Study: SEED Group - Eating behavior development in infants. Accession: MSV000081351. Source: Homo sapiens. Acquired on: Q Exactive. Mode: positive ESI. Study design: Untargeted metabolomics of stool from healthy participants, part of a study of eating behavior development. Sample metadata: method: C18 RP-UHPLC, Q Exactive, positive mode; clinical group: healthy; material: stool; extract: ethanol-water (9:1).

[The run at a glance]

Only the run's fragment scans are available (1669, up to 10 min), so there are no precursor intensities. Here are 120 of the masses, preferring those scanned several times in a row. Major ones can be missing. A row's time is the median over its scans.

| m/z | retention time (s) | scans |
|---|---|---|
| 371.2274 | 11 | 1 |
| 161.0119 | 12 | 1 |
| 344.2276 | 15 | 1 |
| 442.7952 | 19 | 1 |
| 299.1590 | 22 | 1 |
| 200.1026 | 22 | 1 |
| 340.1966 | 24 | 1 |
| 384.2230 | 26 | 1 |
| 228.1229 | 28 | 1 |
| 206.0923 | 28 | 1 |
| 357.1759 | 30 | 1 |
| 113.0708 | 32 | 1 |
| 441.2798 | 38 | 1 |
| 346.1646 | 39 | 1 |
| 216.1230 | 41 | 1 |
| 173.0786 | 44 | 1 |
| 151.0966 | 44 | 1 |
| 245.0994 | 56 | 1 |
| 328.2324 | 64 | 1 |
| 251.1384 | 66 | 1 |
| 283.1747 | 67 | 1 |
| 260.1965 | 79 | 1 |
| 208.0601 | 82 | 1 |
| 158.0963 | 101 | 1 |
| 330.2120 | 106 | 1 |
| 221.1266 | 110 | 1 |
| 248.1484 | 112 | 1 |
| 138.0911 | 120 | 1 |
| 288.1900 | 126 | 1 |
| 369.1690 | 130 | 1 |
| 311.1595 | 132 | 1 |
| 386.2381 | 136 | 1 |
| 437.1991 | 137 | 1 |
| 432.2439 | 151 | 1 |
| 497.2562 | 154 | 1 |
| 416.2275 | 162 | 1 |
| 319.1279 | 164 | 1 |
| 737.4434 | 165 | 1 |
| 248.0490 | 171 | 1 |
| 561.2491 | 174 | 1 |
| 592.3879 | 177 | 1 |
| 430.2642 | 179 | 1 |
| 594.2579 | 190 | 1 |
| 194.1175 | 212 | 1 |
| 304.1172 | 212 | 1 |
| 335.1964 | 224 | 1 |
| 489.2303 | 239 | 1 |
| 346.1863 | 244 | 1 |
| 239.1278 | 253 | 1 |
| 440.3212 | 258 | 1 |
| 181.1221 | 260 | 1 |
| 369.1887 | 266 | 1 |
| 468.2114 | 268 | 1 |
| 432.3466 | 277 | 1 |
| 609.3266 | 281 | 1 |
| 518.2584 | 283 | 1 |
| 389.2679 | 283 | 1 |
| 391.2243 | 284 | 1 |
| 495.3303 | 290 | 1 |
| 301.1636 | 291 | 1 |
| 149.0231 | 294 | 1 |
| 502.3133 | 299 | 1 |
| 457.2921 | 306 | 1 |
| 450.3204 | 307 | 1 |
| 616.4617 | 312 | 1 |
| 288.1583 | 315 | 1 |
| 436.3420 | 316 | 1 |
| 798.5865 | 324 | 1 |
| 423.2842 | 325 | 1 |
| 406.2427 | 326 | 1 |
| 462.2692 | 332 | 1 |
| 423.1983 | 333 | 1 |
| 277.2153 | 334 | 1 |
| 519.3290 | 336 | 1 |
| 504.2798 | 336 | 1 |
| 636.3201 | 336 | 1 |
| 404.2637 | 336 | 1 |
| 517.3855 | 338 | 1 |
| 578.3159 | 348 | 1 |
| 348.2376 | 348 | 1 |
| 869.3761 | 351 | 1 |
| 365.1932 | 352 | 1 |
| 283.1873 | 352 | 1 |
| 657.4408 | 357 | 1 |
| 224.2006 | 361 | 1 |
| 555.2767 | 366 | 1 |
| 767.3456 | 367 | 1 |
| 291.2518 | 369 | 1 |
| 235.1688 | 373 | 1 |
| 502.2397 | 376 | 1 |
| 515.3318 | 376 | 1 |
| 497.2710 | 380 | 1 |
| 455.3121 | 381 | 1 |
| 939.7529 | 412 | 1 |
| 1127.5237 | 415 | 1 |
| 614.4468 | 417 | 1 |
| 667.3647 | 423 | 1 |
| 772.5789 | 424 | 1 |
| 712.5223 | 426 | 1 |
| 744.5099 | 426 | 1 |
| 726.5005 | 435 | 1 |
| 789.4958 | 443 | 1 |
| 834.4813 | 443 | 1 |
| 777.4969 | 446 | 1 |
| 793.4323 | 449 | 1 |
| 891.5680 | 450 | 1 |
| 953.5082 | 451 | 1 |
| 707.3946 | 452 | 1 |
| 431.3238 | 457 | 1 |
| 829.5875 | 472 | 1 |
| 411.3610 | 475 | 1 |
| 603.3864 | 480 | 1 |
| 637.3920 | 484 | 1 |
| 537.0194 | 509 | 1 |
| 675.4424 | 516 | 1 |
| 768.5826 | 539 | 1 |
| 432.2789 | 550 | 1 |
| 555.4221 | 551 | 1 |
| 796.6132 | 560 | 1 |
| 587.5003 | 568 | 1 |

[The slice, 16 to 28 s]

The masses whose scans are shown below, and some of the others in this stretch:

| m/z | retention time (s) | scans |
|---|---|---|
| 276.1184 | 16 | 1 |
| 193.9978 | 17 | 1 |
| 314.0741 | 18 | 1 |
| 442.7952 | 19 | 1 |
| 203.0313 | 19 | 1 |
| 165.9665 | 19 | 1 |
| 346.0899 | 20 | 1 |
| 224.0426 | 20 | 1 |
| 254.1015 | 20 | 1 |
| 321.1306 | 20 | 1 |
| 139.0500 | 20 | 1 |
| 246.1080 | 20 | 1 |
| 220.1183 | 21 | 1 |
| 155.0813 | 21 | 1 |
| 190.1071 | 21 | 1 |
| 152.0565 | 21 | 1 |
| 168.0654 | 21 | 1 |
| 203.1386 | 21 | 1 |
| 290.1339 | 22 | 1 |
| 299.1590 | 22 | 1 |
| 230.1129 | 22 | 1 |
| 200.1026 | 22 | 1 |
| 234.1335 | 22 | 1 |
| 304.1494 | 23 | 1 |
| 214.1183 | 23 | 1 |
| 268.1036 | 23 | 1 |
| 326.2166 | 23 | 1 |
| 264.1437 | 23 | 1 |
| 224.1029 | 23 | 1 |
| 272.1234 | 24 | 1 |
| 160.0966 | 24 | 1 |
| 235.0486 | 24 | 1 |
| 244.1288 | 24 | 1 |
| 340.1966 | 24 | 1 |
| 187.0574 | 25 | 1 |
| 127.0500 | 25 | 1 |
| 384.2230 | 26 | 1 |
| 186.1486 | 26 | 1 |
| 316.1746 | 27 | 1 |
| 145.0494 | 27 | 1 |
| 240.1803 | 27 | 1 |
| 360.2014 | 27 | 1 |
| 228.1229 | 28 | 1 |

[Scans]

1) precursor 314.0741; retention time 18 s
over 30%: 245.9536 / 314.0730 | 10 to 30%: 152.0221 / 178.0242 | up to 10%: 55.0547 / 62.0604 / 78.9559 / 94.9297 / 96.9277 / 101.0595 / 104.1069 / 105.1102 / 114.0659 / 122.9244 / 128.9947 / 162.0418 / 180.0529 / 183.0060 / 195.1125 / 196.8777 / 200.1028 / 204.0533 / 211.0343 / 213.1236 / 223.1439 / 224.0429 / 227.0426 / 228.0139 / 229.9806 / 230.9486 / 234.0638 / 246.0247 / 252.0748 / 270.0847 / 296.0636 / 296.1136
Losses from the precursor: H2O to 296.0636, C6H10O5 to 152.0221. Low-mass fragments fit 114.0659 C4H8N3O+, 104.1069 C5H14NO+, 55.0547 C4H7+. Commonly read as 104.1069 (choline), though other structures fit.

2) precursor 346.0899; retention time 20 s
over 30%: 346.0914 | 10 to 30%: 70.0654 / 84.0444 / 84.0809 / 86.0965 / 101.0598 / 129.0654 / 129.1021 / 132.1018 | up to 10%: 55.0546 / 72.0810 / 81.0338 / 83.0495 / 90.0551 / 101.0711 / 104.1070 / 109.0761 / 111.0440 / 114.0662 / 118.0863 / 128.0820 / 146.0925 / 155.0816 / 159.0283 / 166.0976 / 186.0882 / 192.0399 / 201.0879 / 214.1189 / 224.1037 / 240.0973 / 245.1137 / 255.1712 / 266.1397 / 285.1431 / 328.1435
Tentative formulas, best first: C11H17N5O6P+ 0.11. Low-mass fragments fit 129.0654 C5H9N2O2+, 118.0863 C5H12NO2+, 109.0761 C6H9N2+, 104.1070 C5H14NO+, 101.0711 C4H9N2O+, 101.0598 C5H9O2+, 90.0551 C3H8NO2+, 86.0965 C5H12N+, 84.0809 C5H10N+, 84.0444 C4H6NO+, 83.0495 C5H7O+, 81.0338 C5H5O+, 72.0810 C4H10N+, 70.0654 C4H8N+, 55.0546 C4H7+. Commonly read as 104.1070 (choline), 86.0965 (leucine or isoleucine immonium), 84.0809 (lysine or pipecolate immonium), though other structures fit.

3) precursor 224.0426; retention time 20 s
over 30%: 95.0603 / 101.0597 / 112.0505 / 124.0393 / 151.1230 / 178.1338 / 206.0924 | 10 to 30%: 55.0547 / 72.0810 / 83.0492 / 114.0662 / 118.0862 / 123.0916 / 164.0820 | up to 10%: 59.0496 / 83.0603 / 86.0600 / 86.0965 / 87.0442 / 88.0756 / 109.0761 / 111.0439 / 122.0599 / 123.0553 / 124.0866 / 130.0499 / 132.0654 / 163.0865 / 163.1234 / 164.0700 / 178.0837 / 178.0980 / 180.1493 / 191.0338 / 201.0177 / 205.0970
Ion formula probably C7H11KN3O3+. Another ion of the same compound would help confirm this. Confidence 0.56.
Peak assignments: 132.0654 = C5H10NO3+; 124.0393 = C6H6NO2+; 123.0553 = C6H7N2O+; 122.0599 = C7H8NO+; 114.0662 = C4H8N3O+; 112.0505 = C4H6N3O+; 111.0439 = C6H7O2+; 109.0761 = C6H9N2+; 101.0597 = C5H9O2+; 95.0603 = C5H7N2+; 88.0756 = C4H10NO+; 87.0442 = C4H7O2+; 86.0600 = C4H8NO+; 83.0492 = C5H7O+; 72.0810 = C4H10N+; 55.0547 = C4H7+

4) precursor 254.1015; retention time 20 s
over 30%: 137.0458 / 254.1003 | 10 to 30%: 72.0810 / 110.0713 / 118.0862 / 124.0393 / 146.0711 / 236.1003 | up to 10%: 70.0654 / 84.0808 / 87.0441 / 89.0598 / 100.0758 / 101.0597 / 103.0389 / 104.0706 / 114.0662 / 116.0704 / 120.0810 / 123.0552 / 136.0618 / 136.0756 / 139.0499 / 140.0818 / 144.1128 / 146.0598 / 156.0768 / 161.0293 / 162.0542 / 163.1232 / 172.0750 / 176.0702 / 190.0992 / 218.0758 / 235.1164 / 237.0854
Low-mass fragments fit 124.0393 C6H6NO2+, 118.0862 C5H12NO2+, 104.0706 C4H10NO2+, 103.0389 C4H7O3+, 101.0597 C5H9O2+, 87.0441 C4H7O2+, 72.0810 C4H10N+, 70.0654 C4H8N+.

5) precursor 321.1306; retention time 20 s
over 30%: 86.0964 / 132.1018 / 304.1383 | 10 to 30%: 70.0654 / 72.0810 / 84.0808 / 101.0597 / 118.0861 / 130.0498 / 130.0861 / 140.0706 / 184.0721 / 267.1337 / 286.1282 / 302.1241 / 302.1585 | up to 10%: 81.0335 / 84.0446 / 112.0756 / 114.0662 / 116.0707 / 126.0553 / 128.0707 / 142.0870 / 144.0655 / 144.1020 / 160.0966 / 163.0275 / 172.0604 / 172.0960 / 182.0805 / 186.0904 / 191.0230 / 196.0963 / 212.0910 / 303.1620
Low-mass fragments fit 144.1020 C7H14NO2+, 144.0655 C6H10NO3+, 142.0870 C7H12NO2+, 130.0498 C5H8NO3+, 128.0707 C6H10NO2+, 126.0553 C6H8NO2+, 118.0861 C5H12NO2+, 116.0707 C5H10NO2+, 86.0964 C5H12N+, 84.0808 C5H10N+, 84.0446 C4H6NO+, 81.0335 C5H5O+, 72.0810 C4H10N+, 70.0654 C4H8N+.

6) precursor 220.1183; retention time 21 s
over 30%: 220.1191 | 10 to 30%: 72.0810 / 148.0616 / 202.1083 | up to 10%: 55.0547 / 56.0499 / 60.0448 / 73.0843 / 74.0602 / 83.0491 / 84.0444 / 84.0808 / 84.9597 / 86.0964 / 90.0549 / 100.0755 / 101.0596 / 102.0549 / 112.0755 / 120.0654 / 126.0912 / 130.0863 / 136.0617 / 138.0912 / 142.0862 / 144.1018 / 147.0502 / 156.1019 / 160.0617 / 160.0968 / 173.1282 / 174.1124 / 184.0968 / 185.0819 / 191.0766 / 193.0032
Likely Zeatin, CC(=CCNc1nc[nH]c2ncnc1-2)CO or a close isomer (C10H13N5O, [M+H]+). Confidence 0.77.
Peak assignments: 220.1191 = C10H14N5O+ precursor; 202.1083 = C10H12N5+; 185.0819 = C10H9N4+; 160.0617 = C7H6N5+; 148.0616 = C6H6N5+; 138.0912 = C8H12NO+; 136.0617 = C5H6N5+; 126.0912 = C7H12NO+; 112.0755 = C6H10NO+; 100.0755 = C5H10NO+; 84.0808 = C5H10N+; 84.0444 = C4H6NO+; 83.0491 = C5H7O+; 74.0602 = C3H8NO+; 72.0810 = C4H10N+; 60.0448 = C2H6NO+; 56.0499 = C3H6N+; 55.0547 = C4H7+
Ranked candidates for C10H13N5O [M+H]+: Zeatin, CC(=CCNc1nc[nH]c2ncnc1-2)CO: 0.48; [1-(7H-purin-6-yl)pyrrolidin-2-yl]methanol, OCC1CCCN1c1ncnc2nc[nH]c12: 0.22; 1-(7H-purin-6-yl)piperidin-4-ol, OC1CCN(c2ncnc3nc[nH]c23)CC1: 0.06; not listed: 0.24

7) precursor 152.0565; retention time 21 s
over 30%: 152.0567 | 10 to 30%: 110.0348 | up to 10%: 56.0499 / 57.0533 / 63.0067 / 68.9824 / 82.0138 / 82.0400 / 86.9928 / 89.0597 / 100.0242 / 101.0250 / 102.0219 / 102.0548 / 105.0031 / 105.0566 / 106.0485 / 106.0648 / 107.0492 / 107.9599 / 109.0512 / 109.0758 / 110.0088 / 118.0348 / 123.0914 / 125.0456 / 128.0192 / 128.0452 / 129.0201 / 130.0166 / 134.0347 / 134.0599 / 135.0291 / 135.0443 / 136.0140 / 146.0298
Composition C5H6N5O+; not identified further.

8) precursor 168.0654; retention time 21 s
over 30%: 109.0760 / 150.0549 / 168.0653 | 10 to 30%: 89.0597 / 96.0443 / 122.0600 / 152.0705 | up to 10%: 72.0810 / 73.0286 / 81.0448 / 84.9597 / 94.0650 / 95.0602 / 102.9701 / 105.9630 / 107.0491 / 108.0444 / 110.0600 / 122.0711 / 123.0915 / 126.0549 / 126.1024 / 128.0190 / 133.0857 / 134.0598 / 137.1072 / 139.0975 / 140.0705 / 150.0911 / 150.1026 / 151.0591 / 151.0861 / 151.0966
Composition C8H10NO3+; not identified further.

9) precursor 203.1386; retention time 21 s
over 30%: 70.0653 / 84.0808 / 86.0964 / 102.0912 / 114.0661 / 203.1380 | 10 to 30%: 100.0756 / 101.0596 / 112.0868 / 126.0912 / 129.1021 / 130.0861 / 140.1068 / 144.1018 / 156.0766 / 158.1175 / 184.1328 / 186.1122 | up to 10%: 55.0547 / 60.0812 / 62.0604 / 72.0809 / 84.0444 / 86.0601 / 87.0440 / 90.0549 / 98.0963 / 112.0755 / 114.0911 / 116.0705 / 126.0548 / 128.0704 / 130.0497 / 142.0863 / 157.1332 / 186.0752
Ion C9H19N2O3+, likely [M+H]+ of C9H18N2O3; structure open. Confidence 0.84.
Peak assignments: 203.1380 = C9H19N2O3+ precursor; 186.1122 = C9H16NO3+; 158.1175 = C8H16NO2+; 157.1332 = C8H17N2O+; 144.1018 = C7H14NO2+; 142.0863 = C7H12NO2+; 140.1068 = C8H14NO+; 130.0861 = C6H12NO2+; 130.0497 = C5H8NO3+; 129.1021 = C6H13N2O+; 128.0704 = C6H10NO2+; 126.0912 = C7H12NO+; 126.0548 = C6H8NO2+; 114.0911 = C6H12NO+; 112.0755 = C6H10NO+; 102.0912 = C5H12NO+; 101.0596 = C5H9O2+; 100.0756 = C5H10NO+; 98.0963 = C6H12N+; 90.0549 = C3H8NO2+; 87.0440 = C4H7O2+; 86.0964 = C5H12N+; 86.0601 = C4H8NO+; 84.0808 = C5H10N+; 84.0444 = C4H6NO+; 72.0809 = C4H10N+; 70.0653 = C4H8N+; 62.0604 = C2H8NO+; 60.0812 = C3H10N+; 55.0547 = C4H7+

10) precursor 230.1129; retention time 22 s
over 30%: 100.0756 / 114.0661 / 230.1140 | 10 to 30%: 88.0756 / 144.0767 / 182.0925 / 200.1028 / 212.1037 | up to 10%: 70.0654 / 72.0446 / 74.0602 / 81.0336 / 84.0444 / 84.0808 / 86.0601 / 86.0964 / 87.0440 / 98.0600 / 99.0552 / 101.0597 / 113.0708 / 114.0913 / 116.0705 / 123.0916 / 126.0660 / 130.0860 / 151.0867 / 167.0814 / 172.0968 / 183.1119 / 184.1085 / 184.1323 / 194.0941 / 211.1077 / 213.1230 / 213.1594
Ion formula probably C9H16N3O4+. This scan alone may not settle the call. Confidence 0.90.
Peak assignments: 230.1140 = C9H16N3O4+ precursor; 212.1037 = C9H14N3O3+; 200.1028 = C8H14N3O3+; 184.1085 = C8H14N3O2+; 182.0925 = C8H12N3O2+; 172.0968 = C8H14NO3+; 167.0814 = C8H11N2O2+; 144.0767 = C5H10N3O2+; 126.0660 = C5H8N3O+; 114.0913 = C6H12NO+; 114.0661 = C4H8N3O+; 101.0597 = C5H9O2+; 100.0756 = C5H10NO+; 99.0552 = C4H7N2O+; 98.0600 = C5H8NO+; 88.0756 = C4H10NO+; 87.0440 = C4H7O2+; 86.0964 = C5H12N+; 86.0601 = C4H8NO+; 81.0336 = C5H5O+; 74.0602 = C3H8NO+; 70.0654 = C4H8N+

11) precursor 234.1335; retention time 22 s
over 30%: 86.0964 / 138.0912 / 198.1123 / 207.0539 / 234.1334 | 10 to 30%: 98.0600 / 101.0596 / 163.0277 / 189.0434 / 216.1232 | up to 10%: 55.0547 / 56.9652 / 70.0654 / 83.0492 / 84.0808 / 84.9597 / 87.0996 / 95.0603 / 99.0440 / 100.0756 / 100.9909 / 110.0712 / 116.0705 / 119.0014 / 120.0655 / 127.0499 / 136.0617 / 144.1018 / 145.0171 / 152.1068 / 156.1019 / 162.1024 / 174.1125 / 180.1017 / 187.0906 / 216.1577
Ion formula probably C10H20NO5+. Confidence 0.79.
Peak assignments: 234.1334 = C10H20NO5+ precursor; 216.1232 = C10H18NO4+; 198.1123 = C10H16NO3+; 180.1017 = C10H14NO2+; 174.1125 = C8H16NO3+; 156.1019 = C8H14NO2+; 152.1068 = C9H14NO+; 144.1018 = C7H14NO2+; 138.0912 = C8H12NO+; 120.0655 = C4H10NO3+; 116.0705 = C5H10NO2+; 101.0596 = C5H9O2+; 100.0756 = C5H10NO+; 99.0440 = C5H7O2+; 98.0600 = C5H8NO+; 86.0964 = C5H12N+; 84.0808 = C5H10N+; 83.0492 = C5H7O+; 70.0654 = C4H8N+; 55.0547 = C4H7+

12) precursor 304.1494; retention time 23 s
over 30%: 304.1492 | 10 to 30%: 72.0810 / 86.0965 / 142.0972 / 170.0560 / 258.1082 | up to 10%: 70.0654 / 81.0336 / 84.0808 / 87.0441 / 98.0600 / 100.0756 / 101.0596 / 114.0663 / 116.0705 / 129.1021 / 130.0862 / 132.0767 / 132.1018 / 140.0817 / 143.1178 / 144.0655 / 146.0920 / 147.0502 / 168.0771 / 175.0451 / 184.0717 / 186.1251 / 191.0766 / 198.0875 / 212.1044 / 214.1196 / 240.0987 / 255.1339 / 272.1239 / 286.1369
Ion formula probably C12H22N3O6+. Confidence 0.79.
Peak assignments: 304.1492 = C12H22N3O6+ precursor; 272.1239 = C11H18N3O5+; 258.1082 = C10H16N3O5+; 240.0987 = C10H14N3O4+; 212.1044 = C11H16O4+•; 198.0875 = C8H12N3O3+; 184.0717 = C7H10N3O3+; 170.0560 = C6H8N3O3+; 168.0771 = C7H10N3O2+; 146.0920 = C5H12N3O2+; 144.0655 = C6H10NO3+; 143.1178 = C7H15N2O+; 142.0972 = C6H12N3O+; 140.0817 = C6H10N3O+; 132.1018 = C6H14NO2+; 132.0767 = C4H10N3O2+; 130.0862 = C6H12NO2+; 129.1021 = C6H13N2O+; 116.0705 = C5H10NO2+; 114.0663 = C4H8N3O+; 101.0596 = C5H9O2+; 100.0756 = C5H10NO+; 98.0600 = C5H8NO+; 87.0441 = C4H7O2+; 86.0965 = C5H12N+; 84.0808 = C5H10N+; 81.0336 = C5H5O+; 72.0810 = C4H10N+; 70.0654 = C4H8N+

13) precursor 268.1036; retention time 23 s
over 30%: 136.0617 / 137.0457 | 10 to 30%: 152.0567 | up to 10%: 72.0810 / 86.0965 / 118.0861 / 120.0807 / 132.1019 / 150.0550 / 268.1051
[M+H]+ of C10H13N5O4, probably Adenosine, Nc1ncnc2c1ncn2C1OC(CO)C(O)C1O. Confidence 0.79.
Peak assignments: 268.1051 = C10H14N5O4+ precursor; 152.0567 = C5H6N5O+; 137.0457 = C5H5N4O+; 136.0617 = C5H6N5+ protonated adenine
Ranked candidates for C10H13N5O4 [M+H]+: Adenosine, Nc1ncnc2c1ncn2C1OC(CO)C(O)C1O: 0.79; not listed: 0.21

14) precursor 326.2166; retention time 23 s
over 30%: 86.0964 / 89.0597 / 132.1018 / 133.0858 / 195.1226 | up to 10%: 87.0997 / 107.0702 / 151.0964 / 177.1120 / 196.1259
Ion formula probably C14H32NO7+. Another ion of the same compound would help confirm this. Confidence 0.69.
Peak assignments: 195.1226 = C8H19O5+; 177.1120 = C8H17O4+; 151.0964 = C6H15O4+; 132.1018 = C6H14NO2+; 107.0702 = C4H11O3+; 89.0597 = C4H9O2+; 86.0964 = C5H12N+

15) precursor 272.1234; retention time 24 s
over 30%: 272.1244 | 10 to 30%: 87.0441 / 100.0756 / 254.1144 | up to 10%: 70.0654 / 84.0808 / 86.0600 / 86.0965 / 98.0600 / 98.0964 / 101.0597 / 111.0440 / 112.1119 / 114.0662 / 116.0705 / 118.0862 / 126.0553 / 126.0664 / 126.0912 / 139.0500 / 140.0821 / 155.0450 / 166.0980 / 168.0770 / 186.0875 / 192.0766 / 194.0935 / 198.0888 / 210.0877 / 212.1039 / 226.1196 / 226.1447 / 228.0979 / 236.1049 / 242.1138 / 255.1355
Composition C11H18N3O5+; not identified further. Confidence 0.99.
Peak assignments: 272.1244 = C11H18N3O5+ precursor; 254.1144 = C11H16N3O4+; 242.1138 = C10H16N3O4+; 228.0979 = C9H14N3O4+; 226.1196 = C10H16N3O3+; 210.0877 = C9H12N3O3+; 198.0888 = C10H14O4+•; 192.0766 = C9H10N3O2+; 186.0875 = C7H12N3O3+; 168.0770 = C7H10N3O2+; 166.0980 = C8H12N3O+; 155.0450 = C6H7N2O3+; 140.0821 = C6H10N3O+; 139.0500 = C6H7N2O2+; 126.0912 = C7H12NO+; 126.0664 = C5H8N3O+; 126.0553 = C6H8NO2+; 118.0862 = C5H12NO2+; 116.0705 = C5H10NO2+; 114.0662 = C4H8N3O+; 112.1119 = C7H14N+; 111.0440 = C6H7O2+; 101.0597 = C5H9O2+; 100.0756 = C5H10NO+; 98.0964 = C6H12N+; 98.0600 = C5H8NO+; 87.0441 = C4H7O2+; 86.0965 = C5H12N+; 86.0600 = C4H8NO+; 84.0808 = C5H10N+; 70.0654 = C4H8N+

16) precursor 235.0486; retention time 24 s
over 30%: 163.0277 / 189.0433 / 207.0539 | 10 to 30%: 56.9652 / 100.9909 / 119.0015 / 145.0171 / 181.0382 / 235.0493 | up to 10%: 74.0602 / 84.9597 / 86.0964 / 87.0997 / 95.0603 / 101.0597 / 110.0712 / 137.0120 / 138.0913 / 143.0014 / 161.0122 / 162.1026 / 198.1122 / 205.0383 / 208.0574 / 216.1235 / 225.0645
Likely metal adduct ion. Confidence 0.90.

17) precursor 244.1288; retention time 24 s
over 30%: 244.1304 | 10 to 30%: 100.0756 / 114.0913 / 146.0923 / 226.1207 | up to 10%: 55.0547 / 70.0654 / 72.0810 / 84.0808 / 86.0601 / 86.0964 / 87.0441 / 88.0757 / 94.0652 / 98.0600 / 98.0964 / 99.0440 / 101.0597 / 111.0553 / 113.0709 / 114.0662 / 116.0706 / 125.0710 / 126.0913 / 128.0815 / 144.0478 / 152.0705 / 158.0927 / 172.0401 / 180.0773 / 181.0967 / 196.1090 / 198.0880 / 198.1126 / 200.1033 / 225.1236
Ion formula probably C10H18N3O4+. This scan alone may not settle the call. Confidence 0.76.
Peak assignments: 244.1304 = C10H18N3O4+ precursor; 200.1033 = C8H14N3O3+; 198.0880 = C8H12N3O3+; 196.1090 = C9H14N3O2+; 181.0967 = C9H13N2O2+; 180.0773 = C8H10N3O2+; 158.0927 = C6H12N3O2+; 152.0705 = C8H10NO2+; 146.0923 = C5H12N3O2+; 128.0815 = C5H10N3O+; 126.0913 = C7H12NO+; 125.0710 = C6H9N2O+; 116.0706 = C5H10NO2+; 114.0913 = C6H12NO+; 114.0662 = C4H8N3O+; 113.0709 = C5H9N2O+; 111.0553 = C5H7N2O+; 101.0597 = C5H9O2+; 100.0756 = C5H10NO+; 99.0440 = C5H7O2+; 98.0964 = C6H12N+; 98.0600 = C5H8NO+; 94.0652 = C6H8N+; 88.0757 = C4H10NO+; 87.0441 = C4H7O2+; 86.0964 = C5H12N+; 86.0601 = C4H8NO+; 84.0808 = C5H10N+; 72.0810 = C4H10N+; 70.0654 = C4H8N+; 55.0547 = C4H7+

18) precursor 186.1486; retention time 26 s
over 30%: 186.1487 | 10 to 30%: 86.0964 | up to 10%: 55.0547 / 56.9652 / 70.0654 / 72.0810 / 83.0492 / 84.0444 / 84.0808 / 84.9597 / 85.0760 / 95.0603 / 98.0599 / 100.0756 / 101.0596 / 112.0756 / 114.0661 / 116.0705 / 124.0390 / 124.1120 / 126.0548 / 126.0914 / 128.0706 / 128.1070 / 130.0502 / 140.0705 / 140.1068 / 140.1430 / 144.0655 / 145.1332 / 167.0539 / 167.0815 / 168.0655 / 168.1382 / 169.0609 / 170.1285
[M+H]+ of C10H19NO2; best candidate, uncertain: 5-piperidin-1-ylpentanoic acid, O=C(O)CCCCN1CCCCC1. Confidence 0.65.
Peak assignments: 186.1487 = C10H20NO2+ precursor; 168.1382 = C10H18NO+; 140.1430 = C9H18N+; 140.1068 = C8H14NO+; 128.1070 = C7H14NO+; 128.0706 = C6H10NO2+; 126.0914 = C7H12NO+; 124.1120 = C8H14N+; 112.0756 = C6H10NO+; 101.0596 = C5H9O2+; 100.0756 = C5H10NO+; 98.0599 = C5H8NO+; 86.0964 = C5H12N+; 84.0808 = C5H10N+; 84.0444 = C4H6NO+; 83.0492 = C5H7O+; 72.0810 = C4H10N+; 70.0654 = C4H8N+; 55.0547 = C4H7+
Ranked candidates for C10H19NO2 [M+H]+: 5-piperidin-1-ylpentanoic acid, O=C(O)CCCCN1CCCCC1: 0.65; not listed: 0.35

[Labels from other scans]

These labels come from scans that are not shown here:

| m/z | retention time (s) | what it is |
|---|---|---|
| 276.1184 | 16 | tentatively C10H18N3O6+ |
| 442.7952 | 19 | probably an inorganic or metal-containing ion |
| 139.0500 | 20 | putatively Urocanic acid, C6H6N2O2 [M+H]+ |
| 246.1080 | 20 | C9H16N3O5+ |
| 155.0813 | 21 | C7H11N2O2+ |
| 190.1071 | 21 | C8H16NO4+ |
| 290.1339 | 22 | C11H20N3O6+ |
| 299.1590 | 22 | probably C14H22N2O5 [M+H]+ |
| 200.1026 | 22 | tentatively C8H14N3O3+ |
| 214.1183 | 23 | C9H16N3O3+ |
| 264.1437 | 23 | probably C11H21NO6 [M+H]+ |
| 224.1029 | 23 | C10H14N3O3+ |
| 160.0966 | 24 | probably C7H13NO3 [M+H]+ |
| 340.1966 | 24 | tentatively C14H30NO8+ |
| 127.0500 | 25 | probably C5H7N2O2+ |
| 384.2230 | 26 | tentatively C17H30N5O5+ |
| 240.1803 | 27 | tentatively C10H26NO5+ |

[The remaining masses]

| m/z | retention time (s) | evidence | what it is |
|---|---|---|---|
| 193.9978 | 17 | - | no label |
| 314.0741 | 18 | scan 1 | no label |
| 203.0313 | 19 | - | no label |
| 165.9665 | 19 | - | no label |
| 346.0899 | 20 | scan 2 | no label |
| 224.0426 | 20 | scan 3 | tentatively C7H11KN3O3+ |
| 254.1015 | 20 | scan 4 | no label |
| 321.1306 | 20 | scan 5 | no label |
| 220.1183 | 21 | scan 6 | likely Zeatin or an isomer, C10H13N5O [M+H]+ |
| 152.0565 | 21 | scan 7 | probably C5H6N5O+ |
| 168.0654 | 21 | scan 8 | probably C8H10NO3+ |
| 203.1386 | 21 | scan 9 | probably C9H18N2O3 [M+H]+ |
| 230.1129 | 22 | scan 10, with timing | tentatively C9H16N3O4+, though it may just be [M+2Na-H]+ of the molecule that gives 186.1486 (tentatively 5-piperidin-1-ylpentanoic acid) |
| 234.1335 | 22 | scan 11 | tentatively C10H20NO5+ |
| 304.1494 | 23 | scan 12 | tentatively C12H22N3O6+ |
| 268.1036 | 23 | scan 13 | likely Adenosine, C10H13N5O4 [M+H]+ |
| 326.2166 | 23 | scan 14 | tentatively C14H32NO7+ |
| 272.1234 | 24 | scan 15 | C11H18N3O5+ |
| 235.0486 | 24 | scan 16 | probably a metal adduct ion |
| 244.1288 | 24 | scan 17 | tentatively C10H18N3O4+ |
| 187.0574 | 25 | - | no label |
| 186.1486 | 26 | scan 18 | tentatively 5-piperidin-1-ylpentanoic acid, C10H19NO2 [M+H]+ |
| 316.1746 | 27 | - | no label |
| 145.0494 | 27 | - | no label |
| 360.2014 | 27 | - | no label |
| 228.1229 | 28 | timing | probably [M+H-2H2O]+ of the molecule that gives 264.1437 (C11H21NO6) |

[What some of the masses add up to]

- At 23 s, 2 masses probably come from one molecule, C11H21NO6: 264.1437 [M+H]+ and 228.1229 [M+H-2H2O]+.